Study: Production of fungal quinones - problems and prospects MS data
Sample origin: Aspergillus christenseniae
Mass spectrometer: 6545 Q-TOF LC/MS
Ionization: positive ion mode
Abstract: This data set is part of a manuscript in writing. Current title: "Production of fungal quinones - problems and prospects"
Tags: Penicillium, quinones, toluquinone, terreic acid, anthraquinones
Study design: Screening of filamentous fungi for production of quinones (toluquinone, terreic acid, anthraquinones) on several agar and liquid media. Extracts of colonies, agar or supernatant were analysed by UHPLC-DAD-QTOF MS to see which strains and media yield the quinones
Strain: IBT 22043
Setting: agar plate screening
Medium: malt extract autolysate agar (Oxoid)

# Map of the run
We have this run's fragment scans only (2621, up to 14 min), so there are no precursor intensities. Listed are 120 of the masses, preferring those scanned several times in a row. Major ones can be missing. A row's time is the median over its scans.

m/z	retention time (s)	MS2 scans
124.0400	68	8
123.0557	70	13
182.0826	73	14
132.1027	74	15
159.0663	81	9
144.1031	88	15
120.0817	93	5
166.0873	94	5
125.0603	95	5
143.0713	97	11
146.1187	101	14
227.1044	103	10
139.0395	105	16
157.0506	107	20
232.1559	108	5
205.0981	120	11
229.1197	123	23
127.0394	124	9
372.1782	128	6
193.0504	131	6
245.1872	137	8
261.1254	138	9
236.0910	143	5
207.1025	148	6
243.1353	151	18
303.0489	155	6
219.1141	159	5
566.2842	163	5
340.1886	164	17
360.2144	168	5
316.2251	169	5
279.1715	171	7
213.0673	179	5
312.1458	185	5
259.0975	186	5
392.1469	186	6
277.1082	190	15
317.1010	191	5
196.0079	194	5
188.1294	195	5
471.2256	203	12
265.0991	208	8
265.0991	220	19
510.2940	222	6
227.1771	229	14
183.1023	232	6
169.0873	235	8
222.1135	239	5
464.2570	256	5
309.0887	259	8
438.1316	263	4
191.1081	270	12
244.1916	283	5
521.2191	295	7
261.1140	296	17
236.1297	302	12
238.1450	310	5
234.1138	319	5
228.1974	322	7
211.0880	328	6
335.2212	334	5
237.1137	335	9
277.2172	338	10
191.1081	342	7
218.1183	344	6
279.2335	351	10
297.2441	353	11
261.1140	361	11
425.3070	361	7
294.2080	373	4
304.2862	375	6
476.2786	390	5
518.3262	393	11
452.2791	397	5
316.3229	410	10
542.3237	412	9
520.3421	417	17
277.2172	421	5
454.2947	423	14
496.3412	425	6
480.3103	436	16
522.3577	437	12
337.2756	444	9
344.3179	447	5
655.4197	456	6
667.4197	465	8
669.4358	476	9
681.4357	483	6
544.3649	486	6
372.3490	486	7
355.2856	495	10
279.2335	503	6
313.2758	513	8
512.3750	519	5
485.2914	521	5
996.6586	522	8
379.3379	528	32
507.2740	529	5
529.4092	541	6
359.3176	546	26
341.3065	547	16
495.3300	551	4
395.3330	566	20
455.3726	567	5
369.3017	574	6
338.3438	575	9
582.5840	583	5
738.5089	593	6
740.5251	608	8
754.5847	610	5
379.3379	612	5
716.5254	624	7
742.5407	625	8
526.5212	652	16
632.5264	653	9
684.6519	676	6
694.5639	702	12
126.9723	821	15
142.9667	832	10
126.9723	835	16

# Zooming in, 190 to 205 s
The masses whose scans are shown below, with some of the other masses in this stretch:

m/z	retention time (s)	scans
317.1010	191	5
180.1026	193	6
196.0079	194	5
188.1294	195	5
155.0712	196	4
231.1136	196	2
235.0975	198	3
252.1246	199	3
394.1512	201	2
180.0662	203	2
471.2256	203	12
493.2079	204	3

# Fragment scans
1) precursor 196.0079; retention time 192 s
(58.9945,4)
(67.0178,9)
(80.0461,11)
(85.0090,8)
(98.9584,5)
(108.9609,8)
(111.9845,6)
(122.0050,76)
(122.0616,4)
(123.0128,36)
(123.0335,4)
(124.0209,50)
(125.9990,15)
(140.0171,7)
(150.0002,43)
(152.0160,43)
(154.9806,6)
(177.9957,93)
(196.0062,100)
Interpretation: Ion formula C8H6NO3S+; adduct and structure open.
Annotated peaks:
- 58.9945 C2H3S+
- 67.0178 C4H3O+
- 111.9845 C4H2NOS+ (loss of C4H4O2)
- 122.0050 C6H4NS+ (loss of C2H2O3)
- 123.0128 C6H5NS+•
- 124.0209 C6H6NS+ (loss of C2O3)
- 125.9990 C5H4NOS+ (loss of C3H2O2)
- 150.0002 C7H4NOS+ (loss of CH2O2)
- 152.0160 C7H6NOS+ (loss of CO2)
- 196.0062 precursor

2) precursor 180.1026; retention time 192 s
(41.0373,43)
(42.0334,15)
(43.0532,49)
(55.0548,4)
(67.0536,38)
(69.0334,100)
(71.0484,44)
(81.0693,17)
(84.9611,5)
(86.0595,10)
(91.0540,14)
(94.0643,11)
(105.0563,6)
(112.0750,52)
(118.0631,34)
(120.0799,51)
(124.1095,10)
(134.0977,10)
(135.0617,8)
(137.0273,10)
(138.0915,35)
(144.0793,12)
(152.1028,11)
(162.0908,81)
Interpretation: C10H14NO2+; most likely C10H13NO2 as [M+H]+. No structure assigned.
Annotated peaks:
- 41.0373 C3H5+
- 42.0334 C2H4N+
- 43.0532 C3H7+
- 55.0548 C4H7+
- 67.0536 C5H7+
- 69.0334 C4H5O+
- 71.0484 C4H7O+
- 81.0693 C6H9+ (loss of C4H5NO2)
- 86.0595 C4H8NO+ (loss of C6H6O)
- 91.0540 C7H7+ (loss of C3H7NO2)
- 94.0643 C6H8N+ (loss of C4H6O2)
- 112.0750 C6H10NO+ (loss of C4H4O)
- 120.0799 C8H10N+ (loss of C2H4O2)
- 144.0793 C10H10N+ (loss of 2 H2O)
- 162.0908 C10H12NO+ (loss of H2O)

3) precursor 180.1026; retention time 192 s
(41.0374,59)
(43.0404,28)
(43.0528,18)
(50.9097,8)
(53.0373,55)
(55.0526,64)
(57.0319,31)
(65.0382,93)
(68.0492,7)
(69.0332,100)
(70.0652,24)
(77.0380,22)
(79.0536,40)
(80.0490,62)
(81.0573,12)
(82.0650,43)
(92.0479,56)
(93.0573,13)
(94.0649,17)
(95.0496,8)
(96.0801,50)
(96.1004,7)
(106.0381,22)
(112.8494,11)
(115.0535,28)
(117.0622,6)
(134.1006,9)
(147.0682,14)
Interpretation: C10H14NO2+; most likely C10H13NO2 as [M+H]+. No structure assigned.
Structure candidates for C10H13NO2 [M+H]+, most likely first:
- 25% fusaric acid, CCCCc1ccc(C(=O)O)nc1
- 75% none of these
Annotated peaks:
- 41.0374 C3H5+
- 53.0373 C4H5+
- 65.0382 C5H5+
- 68.0492 C4H6N+
- 69.0332 C4H5O+
- 70.0652 C4H8N+
- 77.0380 C6H5+
- 79.0536 C6H7+
- 80.0490 C5H6N+
- 82.0650 C5H8N+ (loss of C5H6O2)
- 92.0479 C6H6N+ (loss of C4H8O2)
- 93.0573 C6H7N+•
- 94.0649 C6H8N+ (loss of C4H6O2)
- 96.0801 C6H10N+ (loss of C4H4O2)
- 115.0535 C9H7+

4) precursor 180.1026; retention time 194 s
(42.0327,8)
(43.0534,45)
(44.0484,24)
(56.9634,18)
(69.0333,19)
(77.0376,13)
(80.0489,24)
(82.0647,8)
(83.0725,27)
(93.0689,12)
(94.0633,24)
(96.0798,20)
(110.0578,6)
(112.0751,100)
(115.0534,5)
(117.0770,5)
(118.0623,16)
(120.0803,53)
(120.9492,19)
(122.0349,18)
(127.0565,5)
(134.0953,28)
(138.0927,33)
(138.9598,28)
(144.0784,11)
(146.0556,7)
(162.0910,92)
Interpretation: C10H14NO2+; most likely C10H13NO2 as [M+H]+. No structure assigned.
Annotated peaks:
- 42.0327 C2H4N+
- 43.0534 C3H7+
- 44.0484 C2H6N+
- 69.0333 C4H5O+
- 77.0376 C6H5+
- 80.0489 C5H6N+
- 82.0647 C5H8N+ (loss of C5H6O2)
- 93.0689 C7H9+ (loss of C3H5NO2)
- 96.0798 C6H10N+ (loss of C4H4O2)
- 112.0751 C6H10NO+ (loss of C4H4O)
- 115.0534 C9H7+
- 120.0803 C8H10N+ (loss of C2H4O2)
- 122.0349 C7H6O2+•
- 134.0953 C9H12N+ (loss of CH2O2)
- 162.0910 C10H12NO+ (loss of H2O)

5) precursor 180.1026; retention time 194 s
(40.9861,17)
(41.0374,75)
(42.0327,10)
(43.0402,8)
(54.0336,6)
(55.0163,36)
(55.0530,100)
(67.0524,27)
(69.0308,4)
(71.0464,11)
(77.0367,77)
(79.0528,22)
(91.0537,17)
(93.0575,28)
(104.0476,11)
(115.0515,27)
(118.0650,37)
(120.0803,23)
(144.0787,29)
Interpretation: C10H14NO2+; most likely C10H13NO2 as [M+H]+. No structure assigned.
Annotated peaks:
- 41.0374 C3H5+
- 42.0327 C2H4N+
- 54.0336 C3H4N+
- 55.0530 C4H7+
- 79.0528 C6H7+
- 91.0537 C7H7+ (loss of C3H7NO2)
- 93.0575 C6H7N+•
- 118.0650 C8H8N+ (loss of C2H6O2)
- 120.0803 C8H10N+ (loss of C2H4O2)

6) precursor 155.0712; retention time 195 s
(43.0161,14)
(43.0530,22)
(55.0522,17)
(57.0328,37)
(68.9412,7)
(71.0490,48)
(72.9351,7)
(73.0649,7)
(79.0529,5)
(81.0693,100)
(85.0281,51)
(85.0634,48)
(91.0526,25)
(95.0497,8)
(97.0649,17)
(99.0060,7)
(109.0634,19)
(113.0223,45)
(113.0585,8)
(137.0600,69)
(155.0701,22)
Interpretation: Ion formula C8H11O3+; adduct and structure open.
Annotated peaks:
- 43.0530 C3H7+
- 57.0328 C3H5O+ (loss of C5H6O2)
- 71.0490 C4H7O+ (loss of C4H4O2)
- 73.0649 C4H9O+ (loss of C4H2O2)
- 79.0529 C6H7+ (loss of C2H4O3)
- 81.0693 C6H9+ (loss of C2H2O3)
- 85.0281 C4H5O2+ (loss of C4H6O)
- 85.0634 C5H9O+ (loss of C3H2O2)
- 91.0526 C7H7+ (loss of CH2O2 + H2O)
- 97.0649 C6H9O+ (loss of C2H2O2)
- 99.0060 C4H3O3+ (loss of C4H8)
- 109.0634 C7H9O+ (loss of CH2O2)
- 113.0223 C5H5O3+ (loss of C3H6)
- 113.0585 C6H9O2+ (loss of C2H2O)
- 155.0701 precursor

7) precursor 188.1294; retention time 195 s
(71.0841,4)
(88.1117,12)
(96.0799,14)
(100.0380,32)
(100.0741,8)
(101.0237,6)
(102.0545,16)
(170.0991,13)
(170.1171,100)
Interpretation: C9H18NO3+; most likely C9H17NO3 as [M+H]+. No structure assigned. Class: Fatty Acyls.
Structure candidates for C9H17NO3 [M+H]+, most likely first:
- 41% 4-oxo-4-(pentylamino)butanoic acid, CCCCCNC(=O)CCC(=O)O
- 59% none of these
Annotated peaks:
- 71.0841 C5H11+
- 88.1117 C5H14N+
- 96.0799 C6H10N+ (loss of C3H8O3)
- 100.0380 C4H6NO2+ (loss of C5H12O)
- 100.0741 C5H10NO+ (loss of C4H8O2)
- 102.0545 C4H8NO2+ (loss of C5H10O)
- 170.1171 C9H16NO2+ (loss of H2O)

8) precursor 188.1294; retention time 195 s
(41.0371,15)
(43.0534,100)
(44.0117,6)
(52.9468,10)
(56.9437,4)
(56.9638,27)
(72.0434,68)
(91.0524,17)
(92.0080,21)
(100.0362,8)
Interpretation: C9H18NO3+; most likely C9H17NO3 as [M+H]+. No structure assigned.
Structure candidates for C9H17NO3 [M+H]+, most likely first:
- 23% 3-(hexylamino)-3-oxopropanoic acid, CCCCCCNC(=O)CC(=O)O
- 77% none of these
Annotated peaks:
- 43.0534 C3H7+
- 72.0434 C3H6NO+

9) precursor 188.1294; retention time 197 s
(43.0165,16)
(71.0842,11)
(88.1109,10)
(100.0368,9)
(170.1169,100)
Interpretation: C9H18NO3+; most likely C9H17NO3 as [M+H]+. No structure assigned.
Structure candidates for C9H17NO3 [M+H]+, most likely first:
- 41% 4-oxo-4-(pentylamino)butanoic acid, CCCCCNC(=O)CCC(=O)O
- 59% none of these
Annotated peaks:
- 71.0842 C5H11+
- 88.1109 C5H14N+
- 170.1169 C9H16NO2+ (loss of H2O)

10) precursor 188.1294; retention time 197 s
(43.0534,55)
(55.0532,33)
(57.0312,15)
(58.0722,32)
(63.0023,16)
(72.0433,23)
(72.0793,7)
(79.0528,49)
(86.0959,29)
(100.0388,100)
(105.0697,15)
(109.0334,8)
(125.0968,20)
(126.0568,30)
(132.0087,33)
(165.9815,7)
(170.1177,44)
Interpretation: Ion formula C9H18NO3+; adduct and structure open.
Annotated peaks:
- 43.0534 C3H7+
- 55.0532 C4H7+
- 72.0433 C3H6NO+
- 72.0793 C4H10N+
- 79.0528 C6H7+
- 86.0959 C5H12N+
- 100.0388 C4H6NO2+ (loss of C5H12O)
- 105.0697 C8H9+

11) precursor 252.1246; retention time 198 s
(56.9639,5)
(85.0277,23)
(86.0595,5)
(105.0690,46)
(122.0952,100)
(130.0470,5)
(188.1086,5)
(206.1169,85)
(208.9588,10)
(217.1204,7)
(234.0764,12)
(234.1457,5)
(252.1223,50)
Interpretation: C13H18NO4+; most likely C13H17NO4 as [M+H]+. No structure assigned.
Structure candidates for C13H17NO4 [M+H]+, most likely first:
- 15% O=C(CCC(O)C(=O)O)NCCc1ccccc1 (in silico)
- 85% none of these
Annotated peaks:
- 85.0277 C4H5O2+
- 86.0595 C4H8NO+
- 105.0690 C8H9+
- 122.0952 C8H12N+
- 206.1169 C12H16NO2+ (loss of CH2O2)
- 252.1223 precursor

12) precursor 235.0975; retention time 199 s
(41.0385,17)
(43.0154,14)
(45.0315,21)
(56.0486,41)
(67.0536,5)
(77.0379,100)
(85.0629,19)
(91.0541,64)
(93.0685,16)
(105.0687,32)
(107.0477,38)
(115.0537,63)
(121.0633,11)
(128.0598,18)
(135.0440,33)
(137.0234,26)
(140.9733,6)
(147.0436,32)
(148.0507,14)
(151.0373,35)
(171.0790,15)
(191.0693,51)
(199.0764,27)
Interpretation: Ion formula C13H15O4+; adduct and structure open.
Annotated peaks:
- 41.0385 C3H5+
- 67.0536 C5H7+
- 77.0379 C6H5+
- 91.0541 C7H7+
- 93.0685 C7H9+
- 105.0687 C8H9+
- 107.0477 C7H7O+
- 115.0537 C9H7+
- 121.0633 C8H9O+
- 135.0440 C8H7O2+
- 147.0436 C9H7O2+ (loss of C4H8O2)
- 148.0507 C9H8O2+•
- 151.0373 C8H7O3+ (loss of C5H8O)
- 171.0790 C12H11O+ (loss of CH2O2 + H2O)
- 191.0693 C11H11O3+ (loss of C2H4O)

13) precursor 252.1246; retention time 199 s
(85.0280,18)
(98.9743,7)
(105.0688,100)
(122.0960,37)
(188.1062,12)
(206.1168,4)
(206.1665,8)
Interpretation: C13H18NO4+; most likely C13H17NO4 as [M+H]+. No structure assigned.
Structure candidates for C13H17NO4 [M+H]+, most likely first:
- 15% O=C(CCC(O)C(=O)O)NCCc1ccccc1 (in silico)
- 85% none of these
Annotated peaks:
- 85.0280 C4H5O2+
- 105.0688 C8H9+
- 122.0960 C8H12N+
- 188.1062 C12H14NO+ (loss of CH2O2 + H2O)
- 206.1168 C12H16NO2+ (loss of CH2O2)

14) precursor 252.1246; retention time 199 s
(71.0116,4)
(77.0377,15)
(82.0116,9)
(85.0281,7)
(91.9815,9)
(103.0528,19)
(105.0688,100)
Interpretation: Ion formula C13H18NO4+; adduct and structure open.
Annotated peaks:
- 71.0116 C3H3O2+
- 77.0377 C6H5+
- 85.0281 C4H5O2+
- 103.0528 C8H7+
- 105.0688 C8H9+

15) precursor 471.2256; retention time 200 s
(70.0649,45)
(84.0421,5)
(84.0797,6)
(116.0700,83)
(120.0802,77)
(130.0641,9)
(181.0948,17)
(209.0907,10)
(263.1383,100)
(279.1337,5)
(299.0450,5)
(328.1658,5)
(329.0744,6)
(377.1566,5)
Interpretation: C24H31N4O6+; most likely C24H30N4O6 as [M+H]+. No structure assigned. Class: Polypeptides.
Structure candidates, most likely first:
- 7% O=C1CCC(C(=O)N2CCCC2C(=O)NC(Cc2ccccc2)C(=O)N2CCCC2C(=O)O)N1 as [M+H]+ (in silico)
- 5% O=C1CCC(C(=O)N2CCCC2C(=O)N2CCCC2C(=O)NC(Cc2ccccc2)C(=O)O)N1 as [M+H]+ (in silico)
- 3% NC(CCC(=O)O)C(=O)N1CCCC1C(=O)NC(Cc1ccccc1)C(=O)N1CCCC1C(=O)O as [M+H-H2O]+ (in silico)
- 85% none of these
Annotated peaks:
- 70.0649 C4H8N+
- 84.0797 C5H10N+
- 116.0700 C5H10NO2+
- 120.0802 C8H10N+
- 130.0641 C9H8N+
- 181.0948 C9H13N2O2+
- 209.0907 C10H13N2O3+
- 263.1383 C14H19N2O3+
- 329.0744 C16H13N2O6+
- 377.1566 C21H21N4O3+

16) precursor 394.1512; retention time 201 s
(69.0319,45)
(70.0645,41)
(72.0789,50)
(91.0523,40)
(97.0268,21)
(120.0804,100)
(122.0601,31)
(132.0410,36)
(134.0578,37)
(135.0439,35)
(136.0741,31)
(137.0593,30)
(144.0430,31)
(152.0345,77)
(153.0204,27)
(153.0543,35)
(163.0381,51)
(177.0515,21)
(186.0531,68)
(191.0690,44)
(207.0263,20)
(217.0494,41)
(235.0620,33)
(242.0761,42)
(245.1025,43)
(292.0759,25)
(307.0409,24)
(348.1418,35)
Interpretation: Tentative composition C19H24NO8+.
Annotated peaks:
- 70.0645 C4H8N+
- 97.0268 C5H5O2+
- 120.0804 C8H10N+
- 122.0601 C7H8NO+
- 135.0439 C8H7O2+
- 136.0741 C8H10NO+
- 137.0593 C8H9O2+
- 144.0430 C9H6NO+
- 153.0543 C8H9O3+
- 163.0381 C9H7O3+
- 186.0531 C11H8NO2+
- 191.0690 C11H11O3+
- 207.0263 C10H7O5+
- 242.0761 C11H14O6+•
- 245.1025 C14H15NO3+•
- 307.0409 C14H11O8+ (loss of C5H13N)
- 348.1418 C18H22NO6+ (loss of CH2O2)

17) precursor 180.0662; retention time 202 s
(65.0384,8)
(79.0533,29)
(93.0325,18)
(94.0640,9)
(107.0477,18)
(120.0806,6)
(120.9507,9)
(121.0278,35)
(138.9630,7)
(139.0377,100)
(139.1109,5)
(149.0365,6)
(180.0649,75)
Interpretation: Tentative composition C9H10NO3+.
Annotated peaks:
- 65.0384 C5H5+
- 79.0533 C6H7+
- 93.0325 C6H5O+ (loss of C3H5NO2)
- 94.0640 C6H8N+ (loss of C3H2O3)
- 107.0477 C7H7O+ (loss of C2H3NO2)
- 121.0278 C7H5O2+ (loss of C2H5NO)
- 139.0377 C7H7O3+ (loss of C2H3N)
- 180.0649 precursor

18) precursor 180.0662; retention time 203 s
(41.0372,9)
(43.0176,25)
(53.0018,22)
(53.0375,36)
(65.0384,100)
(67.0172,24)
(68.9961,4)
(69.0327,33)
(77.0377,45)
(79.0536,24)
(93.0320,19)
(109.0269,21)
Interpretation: Tentative composition C9H10NO3+.
Annotated peaks:
- 43.0176 C2H3O+
- 53.0018 C3HO+
- 53.0375 C4H5+
- 65.0384 C5H5+
- 67.0172 C4H3O+
- 68.9961 C3HO2+
- 69.0327 C4H5O+
- 77.0377 C6H5+
- 79.0536 C6H7+
- 93.0320 C6H5O+ (loss of C3H5NO2)
- 109.0269 C6H5O2+ (loss of C3H5NO)

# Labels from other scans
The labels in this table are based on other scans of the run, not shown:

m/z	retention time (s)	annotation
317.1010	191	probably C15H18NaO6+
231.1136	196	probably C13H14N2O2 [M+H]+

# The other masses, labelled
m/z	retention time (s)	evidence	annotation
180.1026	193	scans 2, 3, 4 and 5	probably C10H13NO2 [M+H]+
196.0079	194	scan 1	C8H6NO3S+
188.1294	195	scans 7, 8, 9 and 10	probably C9H17NO3 [M+H]+
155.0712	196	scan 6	C8H11O3+
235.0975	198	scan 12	C13H15O4+
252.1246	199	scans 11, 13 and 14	probably C13H17NO4 [M+H]+
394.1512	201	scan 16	tentatively C19H24NO8+
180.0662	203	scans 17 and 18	tentatively C9H10NO3+
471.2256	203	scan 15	probably C24H30N4O6 [M+H]+
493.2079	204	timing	probably [M+Na]+ of the molecule that gives 471.2256 (C24H30N4O6)

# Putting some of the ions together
- At 203 s, 2 masses probably come from one molecule, C24H30N4O6: 471.2256 [M+H]+ and 493.2079 [M+Na]+.